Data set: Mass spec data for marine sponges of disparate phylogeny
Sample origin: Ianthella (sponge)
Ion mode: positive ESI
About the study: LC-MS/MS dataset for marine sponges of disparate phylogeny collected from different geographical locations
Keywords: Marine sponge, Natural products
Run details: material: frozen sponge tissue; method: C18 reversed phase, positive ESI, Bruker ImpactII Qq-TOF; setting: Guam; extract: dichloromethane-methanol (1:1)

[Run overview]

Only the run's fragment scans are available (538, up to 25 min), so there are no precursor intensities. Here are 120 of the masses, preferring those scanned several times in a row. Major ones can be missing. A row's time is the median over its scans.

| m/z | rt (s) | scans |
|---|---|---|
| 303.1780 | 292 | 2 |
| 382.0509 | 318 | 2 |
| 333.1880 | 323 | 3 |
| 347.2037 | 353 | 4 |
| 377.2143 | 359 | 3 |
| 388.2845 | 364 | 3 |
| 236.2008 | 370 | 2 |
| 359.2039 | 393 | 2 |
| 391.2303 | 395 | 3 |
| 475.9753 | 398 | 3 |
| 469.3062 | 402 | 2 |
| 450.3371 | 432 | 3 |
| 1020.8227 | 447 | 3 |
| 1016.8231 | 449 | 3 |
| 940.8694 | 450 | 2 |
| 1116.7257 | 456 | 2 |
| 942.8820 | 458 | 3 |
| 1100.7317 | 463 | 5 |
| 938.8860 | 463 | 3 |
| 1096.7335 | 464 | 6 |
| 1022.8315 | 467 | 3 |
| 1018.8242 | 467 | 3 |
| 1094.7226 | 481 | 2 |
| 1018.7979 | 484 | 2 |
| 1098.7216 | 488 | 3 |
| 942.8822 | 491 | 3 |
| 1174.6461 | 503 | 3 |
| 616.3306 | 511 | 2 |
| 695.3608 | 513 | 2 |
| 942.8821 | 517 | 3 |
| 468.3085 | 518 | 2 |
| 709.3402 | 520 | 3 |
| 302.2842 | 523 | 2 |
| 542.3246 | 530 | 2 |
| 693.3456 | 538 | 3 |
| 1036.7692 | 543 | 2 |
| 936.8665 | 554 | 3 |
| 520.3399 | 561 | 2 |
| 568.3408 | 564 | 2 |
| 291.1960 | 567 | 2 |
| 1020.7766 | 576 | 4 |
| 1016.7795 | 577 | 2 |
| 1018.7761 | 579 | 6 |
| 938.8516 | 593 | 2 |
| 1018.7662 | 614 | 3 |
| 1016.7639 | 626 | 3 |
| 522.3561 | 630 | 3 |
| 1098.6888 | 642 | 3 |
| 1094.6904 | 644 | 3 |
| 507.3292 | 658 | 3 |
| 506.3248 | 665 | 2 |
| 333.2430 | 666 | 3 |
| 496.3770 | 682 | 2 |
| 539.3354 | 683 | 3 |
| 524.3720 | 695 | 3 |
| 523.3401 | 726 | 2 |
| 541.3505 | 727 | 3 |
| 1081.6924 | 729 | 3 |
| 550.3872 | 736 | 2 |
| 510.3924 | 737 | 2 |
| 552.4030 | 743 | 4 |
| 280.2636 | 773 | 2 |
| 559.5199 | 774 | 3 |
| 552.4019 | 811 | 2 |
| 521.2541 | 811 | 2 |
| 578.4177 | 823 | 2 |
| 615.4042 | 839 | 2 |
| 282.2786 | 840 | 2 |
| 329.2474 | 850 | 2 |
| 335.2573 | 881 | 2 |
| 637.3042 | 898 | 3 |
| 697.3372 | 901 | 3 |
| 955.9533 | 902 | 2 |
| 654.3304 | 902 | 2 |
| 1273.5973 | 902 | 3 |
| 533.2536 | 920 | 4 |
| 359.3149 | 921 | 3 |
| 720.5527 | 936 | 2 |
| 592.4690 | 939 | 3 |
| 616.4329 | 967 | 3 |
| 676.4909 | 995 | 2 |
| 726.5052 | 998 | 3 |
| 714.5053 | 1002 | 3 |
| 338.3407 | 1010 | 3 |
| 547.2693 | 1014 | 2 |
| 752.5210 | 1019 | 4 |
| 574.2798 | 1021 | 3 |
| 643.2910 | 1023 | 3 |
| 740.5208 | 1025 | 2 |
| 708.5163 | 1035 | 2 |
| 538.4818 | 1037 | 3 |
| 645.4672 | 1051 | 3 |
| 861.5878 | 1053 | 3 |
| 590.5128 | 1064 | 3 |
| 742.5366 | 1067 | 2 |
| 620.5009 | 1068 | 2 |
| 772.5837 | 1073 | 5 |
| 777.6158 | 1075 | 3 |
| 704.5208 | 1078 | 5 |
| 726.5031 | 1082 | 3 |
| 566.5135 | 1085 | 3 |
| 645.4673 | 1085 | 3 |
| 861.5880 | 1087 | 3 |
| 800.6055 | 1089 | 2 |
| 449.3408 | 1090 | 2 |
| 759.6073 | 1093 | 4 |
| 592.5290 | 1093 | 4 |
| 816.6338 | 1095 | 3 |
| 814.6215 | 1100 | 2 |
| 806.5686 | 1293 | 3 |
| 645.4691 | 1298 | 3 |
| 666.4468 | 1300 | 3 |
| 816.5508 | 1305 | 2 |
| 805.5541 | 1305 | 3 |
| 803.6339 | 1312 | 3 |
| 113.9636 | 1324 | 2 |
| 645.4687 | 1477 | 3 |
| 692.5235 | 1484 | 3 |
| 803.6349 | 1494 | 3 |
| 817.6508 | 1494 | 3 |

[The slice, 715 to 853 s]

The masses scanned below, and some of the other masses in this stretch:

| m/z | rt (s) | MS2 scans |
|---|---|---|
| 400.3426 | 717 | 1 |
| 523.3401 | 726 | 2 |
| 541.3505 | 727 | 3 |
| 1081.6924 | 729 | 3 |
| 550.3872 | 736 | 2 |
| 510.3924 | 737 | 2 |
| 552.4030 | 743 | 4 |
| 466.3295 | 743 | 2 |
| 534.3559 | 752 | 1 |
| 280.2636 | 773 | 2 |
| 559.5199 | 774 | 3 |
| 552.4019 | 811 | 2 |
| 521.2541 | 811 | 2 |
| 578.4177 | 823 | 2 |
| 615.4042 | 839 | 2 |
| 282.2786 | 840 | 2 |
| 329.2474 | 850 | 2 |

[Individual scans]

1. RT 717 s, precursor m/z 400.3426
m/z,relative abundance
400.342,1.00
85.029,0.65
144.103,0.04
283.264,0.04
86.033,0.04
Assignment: Composition C23H46NO4+; not identified further. Class: Fatty Acyls.
Peak formulas, by exact mass:
85.029 = C4H5O2+
144.103 = C7H14NO2+
283.264 = C18H35O2+
400.342 = C23H46NO4+ (precursor)

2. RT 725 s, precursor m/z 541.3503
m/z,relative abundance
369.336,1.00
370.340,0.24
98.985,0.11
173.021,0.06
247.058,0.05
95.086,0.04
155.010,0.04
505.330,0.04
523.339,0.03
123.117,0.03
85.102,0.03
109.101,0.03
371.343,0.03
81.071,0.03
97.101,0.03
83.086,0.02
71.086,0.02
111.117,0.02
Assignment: Composition C26H54O9P+; not identified further. Class: Glycerophospholipids.
Peak formulas, by exact mass:
95.086 = C7H11+
98.985 = H4O4P+
155.010 = C3H8O5P+
173.021 = C3H10O6P+
247.058 = C6H16O8P+
369.336 = C23H45O3+

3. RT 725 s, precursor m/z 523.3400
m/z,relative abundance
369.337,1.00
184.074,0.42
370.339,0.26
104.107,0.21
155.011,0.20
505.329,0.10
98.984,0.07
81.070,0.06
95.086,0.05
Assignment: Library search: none. No confident formula. Neutral losses: H2O to 505.329. Fragments with one fitting formula: 104.107 C5H14NO+, 95.086 C7H11+, 81.070 C6H9+.

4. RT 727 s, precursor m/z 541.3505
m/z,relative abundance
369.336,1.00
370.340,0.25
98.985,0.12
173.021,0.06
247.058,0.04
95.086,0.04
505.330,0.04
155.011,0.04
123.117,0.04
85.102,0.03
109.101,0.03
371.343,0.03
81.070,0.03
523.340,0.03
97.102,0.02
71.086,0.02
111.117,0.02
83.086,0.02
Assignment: Composition C26H54O9P+; not identified further. Class: Glycerophospholipids.
Peak formulas, by exact mass:
95.086 = C7H11+
98.985 = H4O4P+
173.021 = C3H10O6P+
247.058 = C6H16O8P+
369.336 = C23H45O3+

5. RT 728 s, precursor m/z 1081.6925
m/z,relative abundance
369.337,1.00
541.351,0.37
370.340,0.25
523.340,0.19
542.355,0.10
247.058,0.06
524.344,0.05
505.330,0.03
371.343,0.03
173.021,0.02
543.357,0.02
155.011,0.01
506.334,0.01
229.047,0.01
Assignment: Likely the lipid LPG 20:0 (C26H53O9P, [2M+H]+). Another ion of the same compound would help confirm this.
Peak formulas, by exact mass:
247.058 = C6H16O8P+
369.337 = C23H45O3+

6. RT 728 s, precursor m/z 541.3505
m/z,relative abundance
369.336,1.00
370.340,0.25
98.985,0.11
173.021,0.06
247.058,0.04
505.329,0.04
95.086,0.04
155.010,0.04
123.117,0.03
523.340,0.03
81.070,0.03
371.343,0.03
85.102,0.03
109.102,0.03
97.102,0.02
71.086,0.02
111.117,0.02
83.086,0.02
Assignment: Appears at about the same time as scan 5, and together they fit one molecule, C26H53O9P, as [2M+H]+ there and [M+H]+ here. That would make the ion C26H54O9P+.
Peak formulas, by exact mass:
98.985 = H4O4P+
173.021 = C3H10O6P+
247.058 = C6H16O8P+
369.336 = C23H45O3+
505.329 = C26H50O7P+ loss of 2 H2O

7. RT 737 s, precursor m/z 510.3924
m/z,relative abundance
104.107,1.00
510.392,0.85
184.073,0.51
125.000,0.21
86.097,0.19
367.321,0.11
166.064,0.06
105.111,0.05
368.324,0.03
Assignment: [M+H]+ of LPC O-18:0, C26H56NO6P; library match, given at the level the spectrum supports. The spectrum gives chain length, not branching or attachment site. Class: ether lysophosphatidylcholine.
Peak formulas, by exact mass:
86.097 = C5H12N+
104.107 = C5H14NO+
125.000 = C2H6O4P+
166.064 = C5H13NO3P+
184.073 = C5H15NO4P+
510.392 = C26H57NO6P+ (precursor)

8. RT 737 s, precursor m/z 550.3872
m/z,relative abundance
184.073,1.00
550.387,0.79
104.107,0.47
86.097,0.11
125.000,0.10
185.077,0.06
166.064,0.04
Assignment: Level 3: LPC 20:1 | C28H56NO7P | [M+H]+.
Peak formulas, by exact mass:
86.097 = C5H12N+
104.107 = C5H14NO+
125.000 = C2H6O4P+
166.064 = C5H13NO3P+
184.073 = C5H15NO4P+
550.387 = C28H57NO7P+ (precursor)

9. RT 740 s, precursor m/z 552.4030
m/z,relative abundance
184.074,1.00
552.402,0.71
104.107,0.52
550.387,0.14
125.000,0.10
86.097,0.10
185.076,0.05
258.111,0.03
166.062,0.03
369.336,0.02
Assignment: Fragments are those of a lysophosphatidylcholine. Mass fits LPC 20:0, C28H58NO7P, as [M+H]+.
Peak formulas, by exact mass:
86.097 = C5H12N+
104.107 = C5H14NO+
125.000 = C2H6O4P+
184.074 = C5H15NO4P+
552.402 = C28H59NO7P+ (precursor)

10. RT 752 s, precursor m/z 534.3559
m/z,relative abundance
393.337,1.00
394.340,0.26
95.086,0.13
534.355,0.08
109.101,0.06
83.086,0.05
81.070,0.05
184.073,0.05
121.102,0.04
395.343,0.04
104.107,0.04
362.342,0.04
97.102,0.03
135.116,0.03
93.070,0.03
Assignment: [M+H]+ of LPE 22:2, C27H52NO7P (rule-based lipid annotation). The chain is known only by its carbons and double bonds.
Peak formulas, by exact mass:
81.070 = C6H9+
83.086 = C6H11+
95.086 = C7H11+
109.101 = C8H13+
393.337 = C25H45O3+
534.355 = C27H53NO7P+ (precursor)

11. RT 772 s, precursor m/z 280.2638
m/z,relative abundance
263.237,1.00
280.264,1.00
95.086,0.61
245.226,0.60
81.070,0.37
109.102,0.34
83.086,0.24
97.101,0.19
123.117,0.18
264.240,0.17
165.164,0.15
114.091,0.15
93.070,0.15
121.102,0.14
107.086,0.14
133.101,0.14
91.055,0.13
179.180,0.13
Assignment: Composition C18H34NO+; not identified further.
Peak formulas, by exact mass:
81.070 = C6H9+
83.086 = C6H11+
91.055 = C7H7+
93.070 = C7H9+
95.086 = C7H11+
97.101 = C7H13+
107.086 = C8H11+
109.102 = C8H13+
114.091 = C6H12NO+
121.102 = C9H13+
123.117 = C9H15+
133.101 = C10H13+
165.164 = C12H21+
179.180 = C13H23+
245.226 = C18H29+ loss of H2O + NH3
263.237 = C18H31O+ loss of NH3
280.264 = C18H34NO+ (precursor)

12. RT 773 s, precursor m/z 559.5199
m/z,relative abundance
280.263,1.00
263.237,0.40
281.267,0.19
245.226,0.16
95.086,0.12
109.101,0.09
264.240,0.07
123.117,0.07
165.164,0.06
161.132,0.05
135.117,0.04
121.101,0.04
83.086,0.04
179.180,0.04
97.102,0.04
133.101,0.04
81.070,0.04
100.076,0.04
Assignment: Composition C36H67N2O2+; not identified further.
Peak formulas, by exact mass:
81.070 = C6H9+
83.086 = C6H11+
95.086 = C7H11+
97.102 = C7H13+
100.076 = C5H10NO+
109.101 = C8H13+
121.101 = C9H13+
123.117 = C9H15+
133.101 = C10H13+
135.117 = C10H15+
161.132 = C12H17+
165.164 = C12H21+
179.180 = C13H23+
245.226 = C18H29+
263.237 = C18H31O+
280.263 = C18H34NO+

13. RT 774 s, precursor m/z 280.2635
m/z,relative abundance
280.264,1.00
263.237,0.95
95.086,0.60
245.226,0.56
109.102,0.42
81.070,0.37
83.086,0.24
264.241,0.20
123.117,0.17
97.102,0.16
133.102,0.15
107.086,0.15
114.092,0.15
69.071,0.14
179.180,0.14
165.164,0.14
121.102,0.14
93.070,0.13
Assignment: Composition C18H34NO+; not identified further.
Peak formulas, by exact mass:
69.071 = C5H9+
81.070 = C6H9+
83.086 = C6H11+
93.070 = C7H9+
95.086 = C7H11+
97.102 = C7H13+
107.086 = C8H11+
109.102 = C8H13+
114.092 = C6H12NO+
121.102 = C9H13+
123.117 = C9H15+
133.102 = C10H13+
165.164 = C12H21+
179.180 = C13H23+
245.226 = C18H29+ loss of H2O + NH3
263.237 = C18H31O+ loss of NH3
280.264 = C18H34NO+ (precursor)

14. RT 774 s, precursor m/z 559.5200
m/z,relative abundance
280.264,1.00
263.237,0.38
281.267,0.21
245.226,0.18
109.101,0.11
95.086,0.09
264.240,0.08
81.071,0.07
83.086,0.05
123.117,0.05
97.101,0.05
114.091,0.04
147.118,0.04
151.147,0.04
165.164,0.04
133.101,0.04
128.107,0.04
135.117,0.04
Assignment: Composition C36H67N2O2+; not identified further.
Peak formulas, by exact mass:
81.071 = C6H9+
83.086 = C6H11+
95.086 = C7H11+
97.101 = C7H13+
109.101 = C8H13+
114.091 = C6H12NO+
123.117 = C9H15+
245.226 = C18H29+
263.237 = C18H31O+
280.264 = C18H34NO+

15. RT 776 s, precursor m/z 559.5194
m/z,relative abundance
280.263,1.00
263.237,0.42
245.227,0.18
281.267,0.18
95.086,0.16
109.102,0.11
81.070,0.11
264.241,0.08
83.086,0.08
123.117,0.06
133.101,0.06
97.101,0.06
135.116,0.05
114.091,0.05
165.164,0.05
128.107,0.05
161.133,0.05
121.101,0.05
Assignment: Composition C36H67N2O2+; not identified further.
Peak formulas, by exact mass:
81.070 = C6H9+
83.086 = C6H11+
95.086 = C7H11+
97.101 = C7H13+
109.102 = C8H13+
114.091 = C6H12NO+
121.101 = C9H13+
123.117 = C9H15+
128.107 = C7H14NO+
133.101 = C10H13+
135.116 = C10H15+
161.133 = C12H17+
165.164 = C12H21+
245.227 = C18H29+
263.237 = C18H31O+
280.263 = C18H34NO+

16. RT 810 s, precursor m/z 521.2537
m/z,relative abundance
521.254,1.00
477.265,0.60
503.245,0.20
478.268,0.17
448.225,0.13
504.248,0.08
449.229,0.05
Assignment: Likely formula C32H32N4O3 ([M+H]+, ion C32H33N4O3+).
Peak formulas, by exact mass:
477.265 = C31H33N4O+ loss of CO2
503.245 = C32H31N4O2+ loss of H2O
521.254 = C32H33N4O3+ (precursor)

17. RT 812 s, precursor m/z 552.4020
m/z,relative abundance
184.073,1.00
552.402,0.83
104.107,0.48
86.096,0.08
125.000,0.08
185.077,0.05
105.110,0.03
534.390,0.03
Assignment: Level 3: LPC 20:0 | C28H58NO7P | [M+H]+.
Peak formulas, by exact mass:
86.096 = C5H12N+
104.107 = C5H14NO+
125.000 = C2H6O4P+
184.073 = C5H15NO4P+
552.402 = C28H59NO7P+ (precursor)

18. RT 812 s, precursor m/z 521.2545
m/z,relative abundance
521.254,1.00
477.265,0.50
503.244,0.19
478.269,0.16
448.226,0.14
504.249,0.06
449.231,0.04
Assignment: Likely formula C32H32N4O3 ([M+H]+, ion C32H33N4O3+).
Peak formulas, by exact mass:
477.265 = C31H33N4O+ loss of CO2
503.244 = C32H31N4O2+ loss of H2O
521.254 = C32H33N4O3+ (precursor)

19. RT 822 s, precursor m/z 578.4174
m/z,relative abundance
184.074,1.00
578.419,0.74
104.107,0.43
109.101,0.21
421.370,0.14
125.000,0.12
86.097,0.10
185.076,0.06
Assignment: [M+H]+ of LPC 22:1, C30H60NO7P (rule-based lipid annotation).
Peak formulas, by exact mass:
86.097 = C5H12N+
104.107 = C5H14NO+
109.101 = C8H13+
125.000 = C2H6O4P+
184.074 = C5H15NO4P+
421.370 = C27H49O3+
578.419 = C30H61NO7P+ (precursor)

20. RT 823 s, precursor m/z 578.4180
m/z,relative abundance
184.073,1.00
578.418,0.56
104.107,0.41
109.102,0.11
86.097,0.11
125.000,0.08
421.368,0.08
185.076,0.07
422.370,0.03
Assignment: Level 3: LPC 22:1 | C30H60NO7P | [M+H]+.
Peak formulas, by exact mass:
86.097 = C5H12N+
104.107 = C5H14NO+
109.102 = C8H13+
125.000 = C2H6O4P+
184.073 = C5H15NO4P+
421.368 = C27H49O3+
578.418 = C30H61NO7P+ (precursor)

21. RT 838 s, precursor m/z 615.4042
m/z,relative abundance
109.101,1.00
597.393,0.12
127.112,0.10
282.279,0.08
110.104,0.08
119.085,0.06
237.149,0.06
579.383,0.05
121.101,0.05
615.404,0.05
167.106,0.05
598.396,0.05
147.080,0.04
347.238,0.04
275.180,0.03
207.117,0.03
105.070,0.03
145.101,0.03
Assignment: Best ion formula, uncertain: C40H55O5+.
Peak formulas, by exact mass:
109.101 = C8H13+
119.085 = C9H11+
121.101 = C9H13+
127.112 = C8H15O+
167.106 = C10H15O2+
237.149 = C14H21O3+
579.383 = C40H51O3+ loss of 2 H2O
597.393 = C40H53O4+ loss of H2O
615.404 = C40H55O5+ (precursor)
Possible structures (probability):
4-Hydroxymytiloxanthin, CC(C#CC1=C(C)C(O)C(O)CC1(C)C)=CC=CC(C)=CC=CC=C(C)C=CC=C(C)C(O)=CC(=O)C1(C)CC(O)CC1(C)C as [M+H]+ 0.10
19'-Hydroxyfucoxanthinol, CC(C=CC=C(C=C=C1C(C)(C)CC(O)CC1(C)O)CO)=CC=CC=C(C)C=CC=C(C)C(=O)CC12OC1(C)CC(O)CC2(C)C as [M+H-H2O]+ 0.06
other 0.84

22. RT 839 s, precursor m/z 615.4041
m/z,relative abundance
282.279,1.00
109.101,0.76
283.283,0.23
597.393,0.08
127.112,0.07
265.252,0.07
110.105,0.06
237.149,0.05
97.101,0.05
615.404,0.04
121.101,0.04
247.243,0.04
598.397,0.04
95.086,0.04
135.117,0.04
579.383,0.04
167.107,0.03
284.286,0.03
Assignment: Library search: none. Candidate ion formulas, none certain: C32H59N2O7S+, score 0.64; C35H55N2O7+, score 0.08. Top candidate: [M+H]+ of C32H58N2O7S. Assuming C32H59N2O7S+: fragment formulas: 597.393 C32H57N2O6S+, 282.279 C18H36NO+, 265.252 C18H33O+, 237.149 C14H21O3+, 127.112 C8H15O+, 121.101 C9H13+, 109.101 C8H13+, 97.101 C7H13+.

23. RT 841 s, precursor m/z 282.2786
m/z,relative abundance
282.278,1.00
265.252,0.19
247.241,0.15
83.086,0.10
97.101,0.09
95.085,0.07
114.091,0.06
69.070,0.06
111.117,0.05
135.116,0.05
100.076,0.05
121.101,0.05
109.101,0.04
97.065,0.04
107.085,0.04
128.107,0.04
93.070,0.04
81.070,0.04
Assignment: Composition C18H36NO+; not identified further. Class: Fatty Acyls.
Peak formulas, by exact mass:
69.070 = C5H9+
81.070 = C6H9+
83.086 = C6H11+
93.070 = C7H9+
95.085 = C7H11+
97.065 = C6H9O+
97.101 = C7H13+
100.076 = C5H10NO+
107.085 = C8H11+
109.101 = C8H13+
111.117 = C8H15+
114.091 = C6H12NO+
121.101 = C9H13+
128.107 = C7H14NO+
135.116 = C10H15+
247.241 = C18H31+ loss of H2O + NH3
265.252 = C18H33O+ loss of NH3
282.278 = C18H36NO+ (precursor)

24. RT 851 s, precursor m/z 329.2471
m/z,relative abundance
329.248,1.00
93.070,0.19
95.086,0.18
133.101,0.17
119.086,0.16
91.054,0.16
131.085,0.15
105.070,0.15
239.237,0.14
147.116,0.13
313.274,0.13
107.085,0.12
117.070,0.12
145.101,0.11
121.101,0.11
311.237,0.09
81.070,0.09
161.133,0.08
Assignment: Composition C22H33O2+; not identified further. Class: Fatty Acyls.
Peak formulas, by exact mass:
81.070 = C6H9+
91.054 = C7H7+
93.070 = C7H9+
95.086 = C7H11+
105.070 = C8H9+
107.085 = C8H11+
117.070 = C9H9+
119.086 = C9H11+
121.101 = C9H13+
131.085 = C10H11+
133.101 = C10H13+
145.101 = C11H13+
147.116 = C11H15+
161.133 = C12H17+
311.237 = C22H31O+ loss of H2O
329.248 = C22H33O2+ (precursor)

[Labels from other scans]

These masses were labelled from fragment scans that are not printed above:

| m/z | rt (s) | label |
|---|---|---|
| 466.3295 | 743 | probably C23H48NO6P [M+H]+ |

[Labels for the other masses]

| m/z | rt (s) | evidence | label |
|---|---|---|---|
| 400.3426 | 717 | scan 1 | C23H46NO4+ |
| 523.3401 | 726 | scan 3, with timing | probably [M+H-H2O]+ of the molecule that gives 1081.6924 (likely LPG 20:0) |
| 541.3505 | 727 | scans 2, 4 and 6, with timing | probably [M+H]+ of the molecule that gives 1081.6924 (likely LPG 20:0) |
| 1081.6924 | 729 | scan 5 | likely LPG 20:0, C26H53O9P [2M+H]+ |
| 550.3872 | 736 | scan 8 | LPC 20:1, C28H56NO7P [M+H]+ |
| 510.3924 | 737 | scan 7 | putatively LPC O-18:0, C26H56NO6P [M+H]+ |
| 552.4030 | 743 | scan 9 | LPC 20:0, C28H58NO7P [M+H]+ |
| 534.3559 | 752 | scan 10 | LPE 22:2, C27H52NO7P [M+H]+ |
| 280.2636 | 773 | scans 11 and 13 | C18H34NO+ |
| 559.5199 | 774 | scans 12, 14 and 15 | C36H67N2O2+ |
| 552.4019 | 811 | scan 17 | LPC 20:0, C28H58NO7P [M+H]+ |
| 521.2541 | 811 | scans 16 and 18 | probably C32H32N4O3 [M+H]+ |
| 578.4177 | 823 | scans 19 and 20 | LPC 22:1, C30H60NO7P [M+H]+ |
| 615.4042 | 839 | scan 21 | tentatively C40H55O5+ |
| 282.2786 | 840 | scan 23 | C18H36NO+ |
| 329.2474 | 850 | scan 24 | C22H33O2+ |

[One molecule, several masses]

- At 729 s, 3 masses probably come from one molecule, likely LPG 20:0 (C26H53O9P): 1081.6924 [2M+H]+, 541.3505 [M+H]+ and 523.3401 [M+H-H2O]+.